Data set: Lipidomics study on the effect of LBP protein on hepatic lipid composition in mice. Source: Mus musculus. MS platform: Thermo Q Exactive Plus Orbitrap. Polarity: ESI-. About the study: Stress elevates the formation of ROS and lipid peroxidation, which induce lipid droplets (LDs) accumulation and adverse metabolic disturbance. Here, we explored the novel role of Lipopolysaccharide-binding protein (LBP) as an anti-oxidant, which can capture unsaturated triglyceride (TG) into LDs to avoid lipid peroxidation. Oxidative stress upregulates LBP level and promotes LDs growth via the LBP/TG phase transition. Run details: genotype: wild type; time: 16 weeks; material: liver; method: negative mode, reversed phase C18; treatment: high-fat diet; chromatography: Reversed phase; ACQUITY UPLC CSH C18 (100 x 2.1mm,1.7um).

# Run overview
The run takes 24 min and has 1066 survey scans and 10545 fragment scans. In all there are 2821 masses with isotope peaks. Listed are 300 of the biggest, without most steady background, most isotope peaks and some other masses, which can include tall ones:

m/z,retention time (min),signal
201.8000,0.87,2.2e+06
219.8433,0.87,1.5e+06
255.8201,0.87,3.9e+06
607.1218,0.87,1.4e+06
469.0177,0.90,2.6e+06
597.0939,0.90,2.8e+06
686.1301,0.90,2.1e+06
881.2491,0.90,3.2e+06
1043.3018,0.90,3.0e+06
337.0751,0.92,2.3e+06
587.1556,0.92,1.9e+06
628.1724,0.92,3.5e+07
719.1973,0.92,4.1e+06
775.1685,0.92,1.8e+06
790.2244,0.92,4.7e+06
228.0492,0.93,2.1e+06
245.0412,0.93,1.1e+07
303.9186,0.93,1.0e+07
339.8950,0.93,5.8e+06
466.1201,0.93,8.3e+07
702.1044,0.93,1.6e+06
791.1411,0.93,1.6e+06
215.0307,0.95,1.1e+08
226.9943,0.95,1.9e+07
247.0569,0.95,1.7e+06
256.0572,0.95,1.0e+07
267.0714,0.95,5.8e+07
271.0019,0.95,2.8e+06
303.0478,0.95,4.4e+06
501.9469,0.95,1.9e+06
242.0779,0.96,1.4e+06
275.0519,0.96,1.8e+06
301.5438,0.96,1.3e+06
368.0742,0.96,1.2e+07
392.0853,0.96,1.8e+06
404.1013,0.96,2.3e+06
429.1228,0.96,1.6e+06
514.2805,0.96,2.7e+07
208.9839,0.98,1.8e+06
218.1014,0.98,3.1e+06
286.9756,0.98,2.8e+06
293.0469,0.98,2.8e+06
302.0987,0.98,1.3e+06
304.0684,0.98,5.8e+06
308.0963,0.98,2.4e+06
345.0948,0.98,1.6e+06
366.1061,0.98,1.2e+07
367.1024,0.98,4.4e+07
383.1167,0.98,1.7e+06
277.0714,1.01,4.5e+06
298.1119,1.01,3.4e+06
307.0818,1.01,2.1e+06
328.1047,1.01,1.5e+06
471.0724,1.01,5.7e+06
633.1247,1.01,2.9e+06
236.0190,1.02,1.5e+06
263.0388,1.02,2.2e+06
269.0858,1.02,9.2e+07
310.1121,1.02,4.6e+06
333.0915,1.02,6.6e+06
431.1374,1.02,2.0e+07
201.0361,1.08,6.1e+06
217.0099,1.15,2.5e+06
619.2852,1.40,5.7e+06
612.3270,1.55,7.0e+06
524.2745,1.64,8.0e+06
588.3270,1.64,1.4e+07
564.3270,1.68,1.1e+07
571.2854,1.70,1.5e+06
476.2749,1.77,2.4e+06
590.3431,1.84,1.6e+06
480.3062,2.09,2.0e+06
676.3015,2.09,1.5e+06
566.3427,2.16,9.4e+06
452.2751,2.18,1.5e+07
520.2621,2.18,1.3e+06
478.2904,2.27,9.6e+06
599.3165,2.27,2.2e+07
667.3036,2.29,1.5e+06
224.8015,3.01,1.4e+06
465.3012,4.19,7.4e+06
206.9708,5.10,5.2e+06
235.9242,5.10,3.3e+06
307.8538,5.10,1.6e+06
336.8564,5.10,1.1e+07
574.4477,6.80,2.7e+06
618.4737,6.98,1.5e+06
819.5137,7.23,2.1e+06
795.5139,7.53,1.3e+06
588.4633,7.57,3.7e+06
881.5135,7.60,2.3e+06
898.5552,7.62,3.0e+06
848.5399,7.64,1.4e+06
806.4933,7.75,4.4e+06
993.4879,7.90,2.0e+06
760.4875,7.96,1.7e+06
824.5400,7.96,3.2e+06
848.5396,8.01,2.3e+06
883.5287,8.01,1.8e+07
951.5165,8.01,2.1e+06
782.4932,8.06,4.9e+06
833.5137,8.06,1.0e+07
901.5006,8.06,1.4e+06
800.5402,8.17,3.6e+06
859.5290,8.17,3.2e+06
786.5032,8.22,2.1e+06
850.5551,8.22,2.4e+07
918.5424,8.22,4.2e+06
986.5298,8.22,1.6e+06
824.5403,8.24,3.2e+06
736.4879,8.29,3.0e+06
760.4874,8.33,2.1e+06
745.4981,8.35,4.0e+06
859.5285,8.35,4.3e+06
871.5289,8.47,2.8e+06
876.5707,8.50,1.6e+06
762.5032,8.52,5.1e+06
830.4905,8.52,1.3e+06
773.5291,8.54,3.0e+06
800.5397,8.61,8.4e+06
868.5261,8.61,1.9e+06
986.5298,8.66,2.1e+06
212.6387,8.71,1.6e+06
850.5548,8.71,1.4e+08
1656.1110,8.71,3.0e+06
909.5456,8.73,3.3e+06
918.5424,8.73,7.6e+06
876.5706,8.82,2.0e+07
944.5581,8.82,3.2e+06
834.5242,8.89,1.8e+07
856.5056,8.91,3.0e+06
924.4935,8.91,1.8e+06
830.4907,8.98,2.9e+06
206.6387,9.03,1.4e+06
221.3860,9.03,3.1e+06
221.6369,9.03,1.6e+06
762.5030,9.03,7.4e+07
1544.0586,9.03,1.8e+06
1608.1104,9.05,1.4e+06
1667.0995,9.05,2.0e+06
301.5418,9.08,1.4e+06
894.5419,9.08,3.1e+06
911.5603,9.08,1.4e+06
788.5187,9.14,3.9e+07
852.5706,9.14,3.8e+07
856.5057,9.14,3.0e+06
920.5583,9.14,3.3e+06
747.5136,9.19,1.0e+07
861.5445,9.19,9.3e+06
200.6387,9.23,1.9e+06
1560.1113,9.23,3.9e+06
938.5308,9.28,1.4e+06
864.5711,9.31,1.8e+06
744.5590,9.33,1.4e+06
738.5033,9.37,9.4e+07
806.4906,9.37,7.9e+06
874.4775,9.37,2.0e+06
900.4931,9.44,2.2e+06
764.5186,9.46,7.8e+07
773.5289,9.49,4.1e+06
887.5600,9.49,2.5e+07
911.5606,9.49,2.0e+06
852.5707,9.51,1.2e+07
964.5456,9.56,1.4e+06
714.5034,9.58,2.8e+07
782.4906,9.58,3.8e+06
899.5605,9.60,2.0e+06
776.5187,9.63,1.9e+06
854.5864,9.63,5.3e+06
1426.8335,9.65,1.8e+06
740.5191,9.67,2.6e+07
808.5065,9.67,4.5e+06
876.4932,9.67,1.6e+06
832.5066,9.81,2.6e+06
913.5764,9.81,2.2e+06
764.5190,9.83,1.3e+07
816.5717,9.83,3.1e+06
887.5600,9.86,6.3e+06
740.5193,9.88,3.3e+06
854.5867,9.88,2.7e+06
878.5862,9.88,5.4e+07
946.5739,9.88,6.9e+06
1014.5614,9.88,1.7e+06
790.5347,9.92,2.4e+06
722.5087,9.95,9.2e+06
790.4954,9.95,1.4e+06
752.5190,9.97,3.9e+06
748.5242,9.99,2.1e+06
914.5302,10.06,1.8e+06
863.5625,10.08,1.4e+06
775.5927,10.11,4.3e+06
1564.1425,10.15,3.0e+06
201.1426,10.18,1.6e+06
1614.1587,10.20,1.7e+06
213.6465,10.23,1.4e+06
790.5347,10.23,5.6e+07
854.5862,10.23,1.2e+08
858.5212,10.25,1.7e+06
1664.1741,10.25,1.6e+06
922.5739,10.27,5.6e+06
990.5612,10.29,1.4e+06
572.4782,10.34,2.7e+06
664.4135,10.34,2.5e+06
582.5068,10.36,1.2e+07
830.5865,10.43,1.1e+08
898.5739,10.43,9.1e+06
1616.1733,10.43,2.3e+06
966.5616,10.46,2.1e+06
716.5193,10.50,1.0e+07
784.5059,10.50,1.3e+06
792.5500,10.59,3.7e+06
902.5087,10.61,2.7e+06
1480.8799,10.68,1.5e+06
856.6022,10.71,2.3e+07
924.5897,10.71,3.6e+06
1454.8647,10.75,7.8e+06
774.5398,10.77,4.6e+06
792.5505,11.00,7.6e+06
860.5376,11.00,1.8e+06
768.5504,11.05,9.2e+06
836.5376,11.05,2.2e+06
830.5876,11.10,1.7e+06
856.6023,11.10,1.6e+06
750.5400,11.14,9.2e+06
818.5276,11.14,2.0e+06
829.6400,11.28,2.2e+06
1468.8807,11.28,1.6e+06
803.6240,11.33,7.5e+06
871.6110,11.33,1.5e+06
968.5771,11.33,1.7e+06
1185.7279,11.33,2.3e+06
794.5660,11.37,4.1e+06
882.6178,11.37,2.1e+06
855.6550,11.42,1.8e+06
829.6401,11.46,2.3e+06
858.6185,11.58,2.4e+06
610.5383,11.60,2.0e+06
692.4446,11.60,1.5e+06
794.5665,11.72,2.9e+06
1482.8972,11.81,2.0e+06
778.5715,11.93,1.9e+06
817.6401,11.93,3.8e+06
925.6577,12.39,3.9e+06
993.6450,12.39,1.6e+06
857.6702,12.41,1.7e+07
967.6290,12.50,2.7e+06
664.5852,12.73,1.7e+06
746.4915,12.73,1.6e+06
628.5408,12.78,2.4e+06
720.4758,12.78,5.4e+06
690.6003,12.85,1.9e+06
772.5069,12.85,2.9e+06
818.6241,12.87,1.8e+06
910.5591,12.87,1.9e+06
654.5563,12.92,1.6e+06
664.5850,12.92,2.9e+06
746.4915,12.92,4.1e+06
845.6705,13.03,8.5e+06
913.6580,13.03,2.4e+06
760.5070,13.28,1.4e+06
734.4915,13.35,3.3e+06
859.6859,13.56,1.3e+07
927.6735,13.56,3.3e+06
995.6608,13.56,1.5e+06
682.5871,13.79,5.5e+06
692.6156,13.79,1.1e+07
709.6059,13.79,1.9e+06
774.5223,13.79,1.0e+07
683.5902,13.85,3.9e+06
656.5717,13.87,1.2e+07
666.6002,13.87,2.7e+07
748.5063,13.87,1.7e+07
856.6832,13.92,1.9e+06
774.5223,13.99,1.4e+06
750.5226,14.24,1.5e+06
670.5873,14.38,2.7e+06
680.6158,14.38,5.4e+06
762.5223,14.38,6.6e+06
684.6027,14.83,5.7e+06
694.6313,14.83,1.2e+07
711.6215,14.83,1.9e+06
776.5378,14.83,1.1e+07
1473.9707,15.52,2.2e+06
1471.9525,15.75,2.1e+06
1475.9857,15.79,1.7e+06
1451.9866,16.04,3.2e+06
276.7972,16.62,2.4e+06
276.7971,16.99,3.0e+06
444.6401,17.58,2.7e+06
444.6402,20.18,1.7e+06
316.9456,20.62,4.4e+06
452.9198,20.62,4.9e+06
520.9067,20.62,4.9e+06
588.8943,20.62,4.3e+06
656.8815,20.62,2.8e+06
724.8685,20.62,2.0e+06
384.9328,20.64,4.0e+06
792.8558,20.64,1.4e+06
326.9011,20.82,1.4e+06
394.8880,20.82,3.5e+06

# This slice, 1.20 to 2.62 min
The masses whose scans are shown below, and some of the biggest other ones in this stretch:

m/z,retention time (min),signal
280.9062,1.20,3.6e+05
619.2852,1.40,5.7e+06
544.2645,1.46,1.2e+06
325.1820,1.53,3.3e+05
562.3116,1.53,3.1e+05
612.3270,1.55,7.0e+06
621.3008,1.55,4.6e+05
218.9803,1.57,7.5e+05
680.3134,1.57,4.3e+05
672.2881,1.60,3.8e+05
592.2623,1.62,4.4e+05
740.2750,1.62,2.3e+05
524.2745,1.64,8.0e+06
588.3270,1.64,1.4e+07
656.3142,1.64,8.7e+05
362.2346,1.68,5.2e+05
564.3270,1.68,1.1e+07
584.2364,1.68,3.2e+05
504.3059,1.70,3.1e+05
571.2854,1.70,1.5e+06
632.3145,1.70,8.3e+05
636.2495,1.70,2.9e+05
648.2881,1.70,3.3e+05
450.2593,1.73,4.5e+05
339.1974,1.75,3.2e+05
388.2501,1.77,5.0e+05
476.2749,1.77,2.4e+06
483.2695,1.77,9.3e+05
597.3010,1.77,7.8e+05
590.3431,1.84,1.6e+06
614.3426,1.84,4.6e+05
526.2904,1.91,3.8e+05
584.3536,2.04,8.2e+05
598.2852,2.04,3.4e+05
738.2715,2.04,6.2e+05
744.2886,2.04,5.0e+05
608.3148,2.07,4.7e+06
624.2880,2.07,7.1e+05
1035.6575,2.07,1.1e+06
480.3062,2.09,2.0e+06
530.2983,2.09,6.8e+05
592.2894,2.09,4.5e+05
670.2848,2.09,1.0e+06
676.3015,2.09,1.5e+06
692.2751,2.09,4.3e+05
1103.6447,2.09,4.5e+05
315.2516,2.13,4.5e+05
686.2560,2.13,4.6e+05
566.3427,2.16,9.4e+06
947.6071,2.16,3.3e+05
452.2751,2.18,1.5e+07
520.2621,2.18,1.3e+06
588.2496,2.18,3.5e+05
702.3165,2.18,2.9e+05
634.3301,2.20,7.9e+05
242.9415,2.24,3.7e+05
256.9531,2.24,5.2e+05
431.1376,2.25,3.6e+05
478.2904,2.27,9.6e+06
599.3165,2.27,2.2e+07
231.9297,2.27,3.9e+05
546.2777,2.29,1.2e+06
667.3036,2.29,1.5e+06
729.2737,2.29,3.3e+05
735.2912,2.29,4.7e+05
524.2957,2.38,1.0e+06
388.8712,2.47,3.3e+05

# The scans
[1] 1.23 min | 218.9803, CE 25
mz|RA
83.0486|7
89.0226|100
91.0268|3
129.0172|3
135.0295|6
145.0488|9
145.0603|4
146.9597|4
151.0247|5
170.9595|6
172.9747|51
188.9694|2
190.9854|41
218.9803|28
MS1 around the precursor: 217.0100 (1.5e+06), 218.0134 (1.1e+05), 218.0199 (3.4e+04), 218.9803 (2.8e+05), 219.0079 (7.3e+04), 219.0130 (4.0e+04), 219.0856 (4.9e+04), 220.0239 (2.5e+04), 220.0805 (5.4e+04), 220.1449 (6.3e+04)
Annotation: Reads as inorganic or metal-containing ion. Confidence 0.80.

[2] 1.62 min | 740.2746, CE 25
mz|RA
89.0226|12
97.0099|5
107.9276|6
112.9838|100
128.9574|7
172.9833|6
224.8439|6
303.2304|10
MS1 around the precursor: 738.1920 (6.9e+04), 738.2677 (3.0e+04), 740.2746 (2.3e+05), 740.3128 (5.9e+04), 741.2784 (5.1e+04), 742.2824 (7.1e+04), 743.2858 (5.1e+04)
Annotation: No annotation.

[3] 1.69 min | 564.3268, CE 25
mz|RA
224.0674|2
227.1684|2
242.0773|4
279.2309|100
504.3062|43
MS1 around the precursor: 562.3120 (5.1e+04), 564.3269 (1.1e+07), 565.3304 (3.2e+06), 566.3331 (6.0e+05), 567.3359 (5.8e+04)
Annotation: Level 3: LPC 18:2 | C26H50NO7P | [M+HCOO]-.
Peak assignments:
- 279.2309 C18H31O2-
- 504.3062 C25H47NO7P- (loss of C2H4O2)

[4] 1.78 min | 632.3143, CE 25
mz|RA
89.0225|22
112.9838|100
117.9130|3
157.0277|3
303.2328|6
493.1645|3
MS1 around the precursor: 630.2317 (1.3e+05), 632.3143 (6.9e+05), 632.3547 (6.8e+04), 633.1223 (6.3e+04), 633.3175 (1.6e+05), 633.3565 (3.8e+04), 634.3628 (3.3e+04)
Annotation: Comes out with scan 3, and together they fit one molecule, C26H50NO7P, as [M+HCOO]- there and [M+HCOO+HCOONa]- here. That would make the ion C28H52NNaO11P-.
Peak assignments:
- 112.9838 C2H2NaO4-

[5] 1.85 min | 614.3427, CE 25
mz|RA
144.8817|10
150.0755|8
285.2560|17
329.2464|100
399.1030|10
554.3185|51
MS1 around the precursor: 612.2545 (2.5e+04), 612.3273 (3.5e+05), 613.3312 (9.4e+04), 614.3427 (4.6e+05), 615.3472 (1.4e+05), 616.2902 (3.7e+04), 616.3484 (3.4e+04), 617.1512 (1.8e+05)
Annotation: Lipid: LPC 22:5 (C30H52NO7P, [M+HCOO]-).
Peak assignments:
- 150.0755 C5H12NO4-
- 285.2560 C21H33-
- 329.2464 C22H33O2-

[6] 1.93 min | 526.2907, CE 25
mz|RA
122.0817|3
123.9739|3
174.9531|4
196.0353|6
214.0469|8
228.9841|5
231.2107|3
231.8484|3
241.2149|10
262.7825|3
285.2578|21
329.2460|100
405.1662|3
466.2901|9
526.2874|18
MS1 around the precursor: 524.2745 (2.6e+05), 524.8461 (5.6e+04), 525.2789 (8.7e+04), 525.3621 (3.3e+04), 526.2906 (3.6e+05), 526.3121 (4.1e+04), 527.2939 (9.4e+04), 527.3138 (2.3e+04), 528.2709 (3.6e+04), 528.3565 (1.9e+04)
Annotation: Level 3: LPE 22:5 | C27H46NO7P | [M-H]-.
Peak assignments:
- 214.0469 C5H13NO6P-
- 241.2149 C15H29O2-
- 329.2460 C22H33O2- (loss of C5H12NO5P)
- 526.2874 C27H45NO7P- (precursor)

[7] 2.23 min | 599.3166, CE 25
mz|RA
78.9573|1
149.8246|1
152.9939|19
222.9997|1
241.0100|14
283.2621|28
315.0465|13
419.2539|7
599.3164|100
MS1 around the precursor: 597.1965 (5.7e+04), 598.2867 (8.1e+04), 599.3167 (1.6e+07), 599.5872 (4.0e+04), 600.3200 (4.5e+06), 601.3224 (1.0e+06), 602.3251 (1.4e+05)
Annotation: [M-H]- of LPI 18:0, C27H53O12P (rule-based lipid annotation).
Peak assignments:
- 152.9939 C3H6O5P-
- 241.0100 C6H10O8P-
- 283.2621 C18H35O2-
- 315.0465 C9H16O10P-
- 419.2539 C21H40O6P- (loss of C6H12O6)
- 599.3164 C27H52O12P- (precursor)

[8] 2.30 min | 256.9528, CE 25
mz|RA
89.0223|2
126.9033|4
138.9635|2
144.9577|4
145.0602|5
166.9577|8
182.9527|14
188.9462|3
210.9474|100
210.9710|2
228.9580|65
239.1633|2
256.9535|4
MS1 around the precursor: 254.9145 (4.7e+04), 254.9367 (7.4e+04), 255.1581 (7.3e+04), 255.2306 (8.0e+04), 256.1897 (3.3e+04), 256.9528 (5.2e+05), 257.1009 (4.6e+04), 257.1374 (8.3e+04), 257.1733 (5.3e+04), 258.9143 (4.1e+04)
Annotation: Reads as inorganic or metal-containing ion. Confidence 0.80.

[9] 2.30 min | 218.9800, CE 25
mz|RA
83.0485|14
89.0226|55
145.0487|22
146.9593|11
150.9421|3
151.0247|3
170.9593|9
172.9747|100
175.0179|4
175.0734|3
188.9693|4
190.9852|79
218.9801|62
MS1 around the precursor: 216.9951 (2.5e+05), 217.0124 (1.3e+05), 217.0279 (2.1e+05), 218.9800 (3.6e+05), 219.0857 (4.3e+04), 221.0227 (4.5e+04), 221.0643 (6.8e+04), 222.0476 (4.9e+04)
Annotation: Reads as inorganic or metal-containing ion. Confidence 0.80.

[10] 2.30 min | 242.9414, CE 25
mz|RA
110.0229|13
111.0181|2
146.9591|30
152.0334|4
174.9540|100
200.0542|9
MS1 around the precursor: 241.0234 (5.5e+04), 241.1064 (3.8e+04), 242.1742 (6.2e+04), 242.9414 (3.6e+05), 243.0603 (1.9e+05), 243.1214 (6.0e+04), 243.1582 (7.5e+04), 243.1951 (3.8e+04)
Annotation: Reads as inorganic or metal-containing ion. Confidence 0.80. The spectrum may be mixed.

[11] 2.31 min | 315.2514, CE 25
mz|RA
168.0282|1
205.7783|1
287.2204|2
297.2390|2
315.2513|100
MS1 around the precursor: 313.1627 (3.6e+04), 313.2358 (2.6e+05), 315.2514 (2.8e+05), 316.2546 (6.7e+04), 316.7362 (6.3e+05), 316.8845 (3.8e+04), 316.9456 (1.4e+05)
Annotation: Tentative composition C18H35O4-.

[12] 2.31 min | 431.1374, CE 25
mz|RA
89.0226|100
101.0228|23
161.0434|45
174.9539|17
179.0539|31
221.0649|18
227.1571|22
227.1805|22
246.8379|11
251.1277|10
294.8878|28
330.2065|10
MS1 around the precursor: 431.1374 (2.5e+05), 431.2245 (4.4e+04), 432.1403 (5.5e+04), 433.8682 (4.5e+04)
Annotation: Ranked ion formulas (unconfirmed): C20H23N4O5S- 0.10.

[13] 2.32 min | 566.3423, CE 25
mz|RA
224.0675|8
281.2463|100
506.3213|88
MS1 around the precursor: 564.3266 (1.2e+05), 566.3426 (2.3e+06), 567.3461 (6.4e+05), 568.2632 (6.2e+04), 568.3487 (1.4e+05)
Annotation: Level 3: LPC 18:1 | C26H52NO7P | [M+HCOO]-.
Peak assignments:
- 224.0675 C7H15NO5P-
- 281.2463 C18H33O2-
- 506.3213 C25H49NO7P- (loss of C2H4O2)

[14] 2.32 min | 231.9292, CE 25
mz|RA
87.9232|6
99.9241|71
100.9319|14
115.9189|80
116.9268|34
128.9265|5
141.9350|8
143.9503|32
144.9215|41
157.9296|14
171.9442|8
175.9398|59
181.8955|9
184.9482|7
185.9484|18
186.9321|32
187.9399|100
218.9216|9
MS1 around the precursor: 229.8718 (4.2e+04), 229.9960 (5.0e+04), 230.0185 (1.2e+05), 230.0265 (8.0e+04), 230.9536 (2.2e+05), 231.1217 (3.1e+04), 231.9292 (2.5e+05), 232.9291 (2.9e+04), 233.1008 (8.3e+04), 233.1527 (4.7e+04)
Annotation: Reads as inorganic or metal-containing ion. Confidence 0.80.

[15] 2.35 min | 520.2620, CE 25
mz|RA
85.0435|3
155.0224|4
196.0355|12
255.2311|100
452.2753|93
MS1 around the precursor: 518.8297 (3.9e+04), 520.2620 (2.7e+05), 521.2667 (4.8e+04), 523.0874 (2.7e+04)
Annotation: A weak lead: LPE 16:0, C21H44NO7P, [M-H+HCOONa]-. This ion alone may not settle the call. Confidence 0.53.
Peak assignments:
- 196.0355 C9H8O5-•
- 255.2311 C16H31O2-
- 452.2753 C21H43NO7P- (loss of CHNaO2)

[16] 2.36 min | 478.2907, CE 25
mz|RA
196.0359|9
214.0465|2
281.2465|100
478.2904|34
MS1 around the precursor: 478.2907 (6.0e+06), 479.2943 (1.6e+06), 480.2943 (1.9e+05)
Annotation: A weak lead: LPE 18:1, C23H46NO7P, [M-H]-. Confidence 0.56.
Peak assignments:
- 196.0359 C5H11NO5P-
- 281.2465 C18H33O2- (loss of C5H12NO5P)
- 478.2904 C23H45NO7P- (precursor)

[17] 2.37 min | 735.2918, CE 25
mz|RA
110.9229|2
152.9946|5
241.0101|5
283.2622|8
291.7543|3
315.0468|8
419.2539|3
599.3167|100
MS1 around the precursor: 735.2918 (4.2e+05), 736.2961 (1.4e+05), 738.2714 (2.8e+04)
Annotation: Ranked ion formulas (unconfirmed): C28H52N2O18P- 0.31; C40H48O11P- 0.16.

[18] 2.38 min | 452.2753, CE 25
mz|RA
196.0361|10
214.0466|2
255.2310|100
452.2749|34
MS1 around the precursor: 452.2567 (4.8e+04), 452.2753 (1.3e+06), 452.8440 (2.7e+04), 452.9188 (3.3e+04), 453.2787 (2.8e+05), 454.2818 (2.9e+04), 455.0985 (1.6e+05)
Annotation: Comes out with scan 15, and together they fit one molecule, C21H44NO7P, as [M-H+HCOONa]- there and [M-H]- here. Probably LPE 16:0, C21H44NO7P, as [M-H]-. Confidence 0.78.
Peak assignments:
- 196.0361 C5H11NO5P-
- 255.2310 C16H31O2- (loss of C5H12NO5P)
- 452.2749 C21H43NO7P- (precursor)

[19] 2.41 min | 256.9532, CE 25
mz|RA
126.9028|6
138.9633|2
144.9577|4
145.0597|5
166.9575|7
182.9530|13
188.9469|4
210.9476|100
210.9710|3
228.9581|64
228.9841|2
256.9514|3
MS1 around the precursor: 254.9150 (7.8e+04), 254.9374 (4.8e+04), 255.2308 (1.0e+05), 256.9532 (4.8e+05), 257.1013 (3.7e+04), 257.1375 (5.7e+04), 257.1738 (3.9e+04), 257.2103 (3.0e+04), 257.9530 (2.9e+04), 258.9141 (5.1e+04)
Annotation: Reads as inorganic or metal-containing ion. Confidence 0.80.

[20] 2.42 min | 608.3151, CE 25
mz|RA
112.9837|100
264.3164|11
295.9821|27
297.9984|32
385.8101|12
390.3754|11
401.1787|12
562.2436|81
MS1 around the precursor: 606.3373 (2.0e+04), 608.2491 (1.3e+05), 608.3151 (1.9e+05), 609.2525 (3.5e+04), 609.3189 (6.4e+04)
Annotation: The ion is C26H50F3NO9P-. This ion alone may not settle the call.

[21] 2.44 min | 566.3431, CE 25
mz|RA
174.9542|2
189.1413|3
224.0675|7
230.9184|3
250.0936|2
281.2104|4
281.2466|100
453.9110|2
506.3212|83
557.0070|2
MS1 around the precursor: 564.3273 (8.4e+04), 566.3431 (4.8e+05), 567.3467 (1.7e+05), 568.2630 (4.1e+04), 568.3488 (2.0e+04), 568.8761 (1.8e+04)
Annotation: Lipid: LPC 18:1 (C26H52NO7P, [M+HCOO]-).
Peak assignments:
- 224.0675 C7H15NO5P-
- 281.2104 C17H29O3-
- 281.2466 C18H33O2-
- 506.3212 C25H49NO7P- (loss of C2H4O2)

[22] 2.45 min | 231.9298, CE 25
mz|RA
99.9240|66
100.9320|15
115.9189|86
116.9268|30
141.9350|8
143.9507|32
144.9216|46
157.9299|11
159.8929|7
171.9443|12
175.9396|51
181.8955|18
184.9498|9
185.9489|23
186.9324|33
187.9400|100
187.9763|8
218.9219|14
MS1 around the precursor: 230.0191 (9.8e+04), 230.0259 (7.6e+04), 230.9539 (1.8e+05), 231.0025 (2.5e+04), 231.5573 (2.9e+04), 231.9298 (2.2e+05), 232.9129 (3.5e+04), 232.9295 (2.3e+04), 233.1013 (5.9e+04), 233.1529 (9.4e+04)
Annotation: Reads as inorganic or metal-containing ion. Confidence 0.80.

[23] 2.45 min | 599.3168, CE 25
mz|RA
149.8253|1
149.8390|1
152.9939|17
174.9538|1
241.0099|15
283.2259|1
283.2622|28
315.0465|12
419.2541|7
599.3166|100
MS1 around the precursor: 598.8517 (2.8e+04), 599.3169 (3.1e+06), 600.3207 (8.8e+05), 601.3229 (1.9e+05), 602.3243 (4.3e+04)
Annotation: Fragments are those of a lysophosphatidylinositol. Mass fits LPI 18:0, C27H53O12P, as [M-H]-.
Peak assignments:
- 152.9939 C3H6O5P-
- 241.0099 C6H10O8P-
- 283.2622 C18H35O2-
- 315.0465 C9H16O10P-
- 419.2541 C21H40O6P- (loss of C6H12O6)
- 599.3166 C27H52O12P- (precursor)

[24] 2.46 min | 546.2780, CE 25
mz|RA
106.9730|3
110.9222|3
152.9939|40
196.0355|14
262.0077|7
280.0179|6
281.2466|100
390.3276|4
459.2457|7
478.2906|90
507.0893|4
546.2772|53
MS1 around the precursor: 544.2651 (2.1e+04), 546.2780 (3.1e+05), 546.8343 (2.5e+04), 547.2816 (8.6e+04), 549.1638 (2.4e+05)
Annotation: Comes out with scan 16, and the two masses fit one molecule, C23H46NO7P, as [M-H]- there and [M-H+HCOONa]- here. That would make the ion C24H46NNaO9P-.
Peak assignments:
- 262.0077 C6H10NNaO7P-
- 280.0179 C6H12NNaO8P-
- 281.2466 C18H33O2-
- 459.2457 C21H41NaO7P- (loss of C3H5NO2)
- 478.2906 C23H45NO7P- (loss of CHNaO2)
- 546.2772 C24H46NNaO9P- (precursor)

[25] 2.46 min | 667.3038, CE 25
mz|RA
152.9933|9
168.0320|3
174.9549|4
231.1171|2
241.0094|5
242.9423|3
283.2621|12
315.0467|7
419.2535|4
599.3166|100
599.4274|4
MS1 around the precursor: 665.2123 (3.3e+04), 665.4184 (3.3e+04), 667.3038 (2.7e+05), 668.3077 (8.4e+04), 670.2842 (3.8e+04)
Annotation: This mass peaks at the same time as that of scan 7, and the two masses fit one molecule, C27H53O12P, as [M-H]- there and [M-H+HCOONa]- here. Probably LPI 18:0, C27H53O12P, as [M-H+HCOONa]-. This ion alone may not settle the call. Confidence 0.79.
Peak assignments:
- 283.2621 C18H35O2-
- 599.3166 C27H52O12P- (loss of CHNaO2)

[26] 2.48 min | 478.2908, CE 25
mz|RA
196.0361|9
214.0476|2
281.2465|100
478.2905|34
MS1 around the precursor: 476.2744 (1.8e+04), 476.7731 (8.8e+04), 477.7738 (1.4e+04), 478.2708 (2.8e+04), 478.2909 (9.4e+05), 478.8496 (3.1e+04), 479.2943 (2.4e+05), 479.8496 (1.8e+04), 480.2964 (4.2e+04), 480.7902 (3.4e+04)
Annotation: Lipid: LPE 18:1 (C23H46NO7P, [M-H]-). Double-bond position and branching are not determined.
Peak assignments:
- 196.0361 C5H11NO5P-
- 281.2465 C18H33O2- (loss of C5H12NO5P)
- 478.2905 C23H45NO7P- (precursor)

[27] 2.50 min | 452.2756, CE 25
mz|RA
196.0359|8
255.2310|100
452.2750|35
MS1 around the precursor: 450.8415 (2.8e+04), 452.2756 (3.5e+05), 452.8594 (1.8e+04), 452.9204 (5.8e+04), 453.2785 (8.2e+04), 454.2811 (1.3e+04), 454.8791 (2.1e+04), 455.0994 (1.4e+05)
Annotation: Comes out with scan 15, and together they fit one molecule, C21H44NO7P, as [M-H+HCOONa]- there and [M-H]- here. Lipid: LPE 16:0 (C21H44NO7P, [M-H]-).
Peak assignments:
- 196.0359 C5H11NO5P-
- 255.2310 C16H31O2- (loss of C5H12NO5P)
- 452.2750 C21H43NO7P- (precursor)

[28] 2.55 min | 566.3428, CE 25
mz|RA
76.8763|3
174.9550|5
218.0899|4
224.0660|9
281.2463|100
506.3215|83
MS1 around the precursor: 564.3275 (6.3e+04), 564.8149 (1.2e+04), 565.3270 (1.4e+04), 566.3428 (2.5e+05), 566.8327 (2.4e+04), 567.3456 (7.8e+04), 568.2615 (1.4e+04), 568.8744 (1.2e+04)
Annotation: Fragments are those of a lysophosphatidylcholine. Mass fits LPC 18:1, C26H52NO7P, as [M+HCOO]-.
Peak assignments:
- 281.2463 C18H33O2-
- 506.3215 C25H49NO7P- (loss of C2H4O2)

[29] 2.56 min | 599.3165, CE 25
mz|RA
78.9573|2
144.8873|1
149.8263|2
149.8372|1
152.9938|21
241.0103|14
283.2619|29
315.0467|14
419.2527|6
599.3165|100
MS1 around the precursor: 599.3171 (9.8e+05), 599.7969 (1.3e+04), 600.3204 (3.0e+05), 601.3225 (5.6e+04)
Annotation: [M-H]- of LPI 18:0, C27H53O12P (rule-based lipid annotation).
Peak assignments:
- 152.9938 C3H6O5P-
- 241.0103 C6H10O8P-
- 283.2619 C18H35O2-
- 315.0467 C9H16O10P-
- 419.2527 C21H40O6P- (loss of C6H12O6)
- 599.3165 C27H52O12P- (precursor)

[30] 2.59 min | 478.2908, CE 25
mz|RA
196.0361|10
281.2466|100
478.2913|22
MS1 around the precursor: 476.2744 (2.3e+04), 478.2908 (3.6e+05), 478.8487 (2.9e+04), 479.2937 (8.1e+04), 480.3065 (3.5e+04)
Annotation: LPE 18:1, C23H46NO7P, [M-H]-; lysophosphatidylethanolamine by its class-specific fragments.
Peak assignments:
- 196.0361 C5H11NO5P-
- 281.2466 C18H33O2- (loss of C5H12NO5P)
- 478.2913 C23H45NO7P- (precursor)

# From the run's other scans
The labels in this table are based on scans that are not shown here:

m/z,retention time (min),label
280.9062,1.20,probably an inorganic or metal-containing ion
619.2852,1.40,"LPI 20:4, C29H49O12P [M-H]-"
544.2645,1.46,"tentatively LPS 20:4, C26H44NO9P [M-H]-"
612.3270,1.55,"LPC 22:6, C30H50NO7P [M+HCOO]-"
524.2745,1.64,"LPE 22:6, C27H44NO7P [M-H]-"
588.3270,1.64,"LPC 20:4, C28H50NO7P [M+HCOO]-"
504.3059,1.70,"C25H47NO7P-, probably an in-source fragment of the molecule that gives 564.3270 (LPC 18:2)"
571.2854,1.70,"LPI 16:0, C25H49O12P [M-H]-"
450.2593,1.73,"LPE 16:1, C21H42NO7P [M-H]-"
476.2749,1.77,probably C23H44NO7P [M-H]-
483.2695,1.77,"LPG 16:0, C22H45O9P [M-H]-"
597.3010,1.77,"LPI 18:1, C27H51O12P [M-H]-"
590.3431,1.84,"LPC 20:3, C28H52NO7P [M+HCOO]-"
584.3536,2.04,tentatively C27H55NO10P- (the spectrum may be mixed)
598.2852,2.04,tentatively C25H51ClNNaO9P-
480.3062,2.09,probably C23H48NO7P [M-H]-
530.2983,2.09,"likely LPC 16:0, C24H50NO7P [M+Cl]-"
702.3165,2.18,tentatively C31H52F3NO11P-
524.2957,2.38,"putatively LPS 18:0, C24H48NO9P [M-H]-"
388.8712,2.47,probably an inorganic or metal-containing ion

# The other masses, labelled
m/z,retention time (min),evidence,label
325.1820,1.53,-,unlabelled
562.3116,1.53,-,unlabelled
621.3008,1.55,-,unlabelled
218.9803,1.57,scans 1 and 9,probably an inorganic or metal-containing ion
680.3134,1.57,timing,probably [M+HCOO+HCOONa]- of the molecule that gives 612.3270 (LPC 22:6)
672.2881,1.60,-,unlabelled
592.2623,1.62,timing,probably [M-H+HCOONa]- of the molecule that gives 524.2745 (LPE 22:6)
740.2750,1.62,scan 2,unlabelled
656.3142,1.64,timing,probably [M+HCOO+HCOONa]- of the molecule that gives 588.3270 (LPC 20:4)
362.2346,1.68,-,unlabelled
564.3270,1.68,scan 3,"LPC 18:2, C26H50NO7P [M+HCOO]-"
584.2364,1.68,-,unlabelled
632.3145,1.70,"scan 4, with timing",probably [M+HCOO+HCOONa]- of the molecule that gives 564.3270 (LPC 18:2)
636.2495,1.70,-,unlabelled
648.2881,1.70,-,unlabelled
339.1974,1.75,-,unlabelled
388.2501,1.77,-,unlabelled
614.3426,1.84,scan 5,"LPC 22:5, C30H52NO7P [M+HCOO]-"
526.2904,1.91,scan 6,"LPE 22:5, C27H46NO7P [M-H]-"
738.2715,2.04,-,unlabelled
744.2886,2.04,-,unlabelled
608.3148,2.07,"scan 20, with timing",probably [M+CF3COO]- of the molecule that gives 530.2983 (likely LPC 16:0)
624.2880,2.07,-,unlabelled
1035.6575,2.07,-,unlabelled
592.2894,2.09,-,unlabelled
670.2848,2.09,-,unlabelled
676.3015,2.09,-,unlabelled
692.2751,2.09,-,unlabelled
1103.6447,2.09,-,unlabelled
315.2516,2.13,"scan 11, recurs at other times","tentatively C18H35O4- (perhaps background, or a peak's tail)"
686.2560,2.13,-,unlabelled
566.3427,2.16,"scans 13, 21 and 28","LPC 18:1, C26H52NO7P [M+HCOO]-"
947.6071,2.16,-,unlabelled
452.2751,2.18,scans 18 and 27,"likely LPE 16:0, C21H44NO7P [M-H]-"
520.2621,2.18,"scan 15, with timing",probably [M-H+HCOONa]- of the molecule that gives 452.2751 (likely LPE 16:0)
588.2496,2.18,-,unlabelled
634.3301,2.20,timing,probably [M+HCOO+HCOONa]- of the molecule that gives 566.3427 (LPC 18:1)
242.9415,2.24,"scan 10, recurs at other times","probably an inorganic or metal-containing ion (perhaps background, or a peak's tail)"
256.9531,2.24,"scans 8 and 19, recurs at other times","probably an inorganic or metal-containing ion (perhaps background, or a peak's tail)"
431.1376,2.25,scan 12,unlabelled
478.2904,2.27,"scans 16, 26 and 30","LPE 18:1, C23H46NO7P [M-H]-"
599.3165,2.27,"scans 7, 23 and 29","LPI 18:0, C27H53O12P [M-H]-"
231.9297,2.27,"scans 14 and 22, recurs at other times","probably an inorganic or metal-containing ion (perhaps background, or a peak's tail)"
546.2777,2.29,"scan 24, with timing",probably [M-H+HCOONa]- of the molecule that gives 478.2904 (LPE 18:1)
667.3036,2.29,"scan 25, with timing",probably [M-H+HCOONa]- of the molecule that gives 599.3165 (LPI 18:0)
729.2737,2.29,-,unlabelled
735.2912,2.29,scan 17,unlabelled

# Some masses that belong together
- At 1.55 min, 2 masses probably come from one molecule, LPC 22:6 (C30H50NO7P): 612.3270 [M+HCOO]- and 680.3134 [M+HCOO+HCOONa]-.
- At 1.64 min, 2 masses probably come from one molecule, LPC 20:4 (C28H50NO7P): 588.3270 [M+HCOO]- and 656.3142 [M+HCOO+HCOONa]-.
- At 1.64 min, 2 masses probably come from one molecule, LPE 22:6 (C27H44NO7P): 524.2745 [M-H]- and 592.2623 [M-H+HCOONa]-.
- At 1.68 min, 3 masses probably come from one molecule, LPC 18:2 (C26H50NO7P): 564.3270 [M+HCOO]-, 632.3145 [M+HCOO+HCOONa]- and 504.3059 fragment.
- At 2.09 min, 2 masses probably come from one molecule, likely LPC 16:0 (C24H50NO7P): 530.2983 [M+Cl]- and 608.3148 [M+CF3COO]-.
- At 2.16 min, 2 masses probably come from one molecule, LPC 18:1 (C26H52NO7P): 566.3427 [M+HCOO]- and 634.3301 [M+HCOO+HCOONa]-.
- At 2.18 min, 2 masses probably come from one molecule, likely LPE 16:0 (C21H44NO7P): 452.2751 [M-H]- and 520.2621 [M-H+HCOONa]-.
- At 2.27 min, 2 masses probably come from one molecule, LPI 18:0 (C27H53O12P): 599.3165 [M-H]- and 667.3036 [M-H+HCOONa]-.
- At 2.27 min, 2 masses probably come from one molecule, LPE 18:1 (C23H46NO7P): 478.2904 [M-H]- and 546.2777 [M-H+HCOONa]-.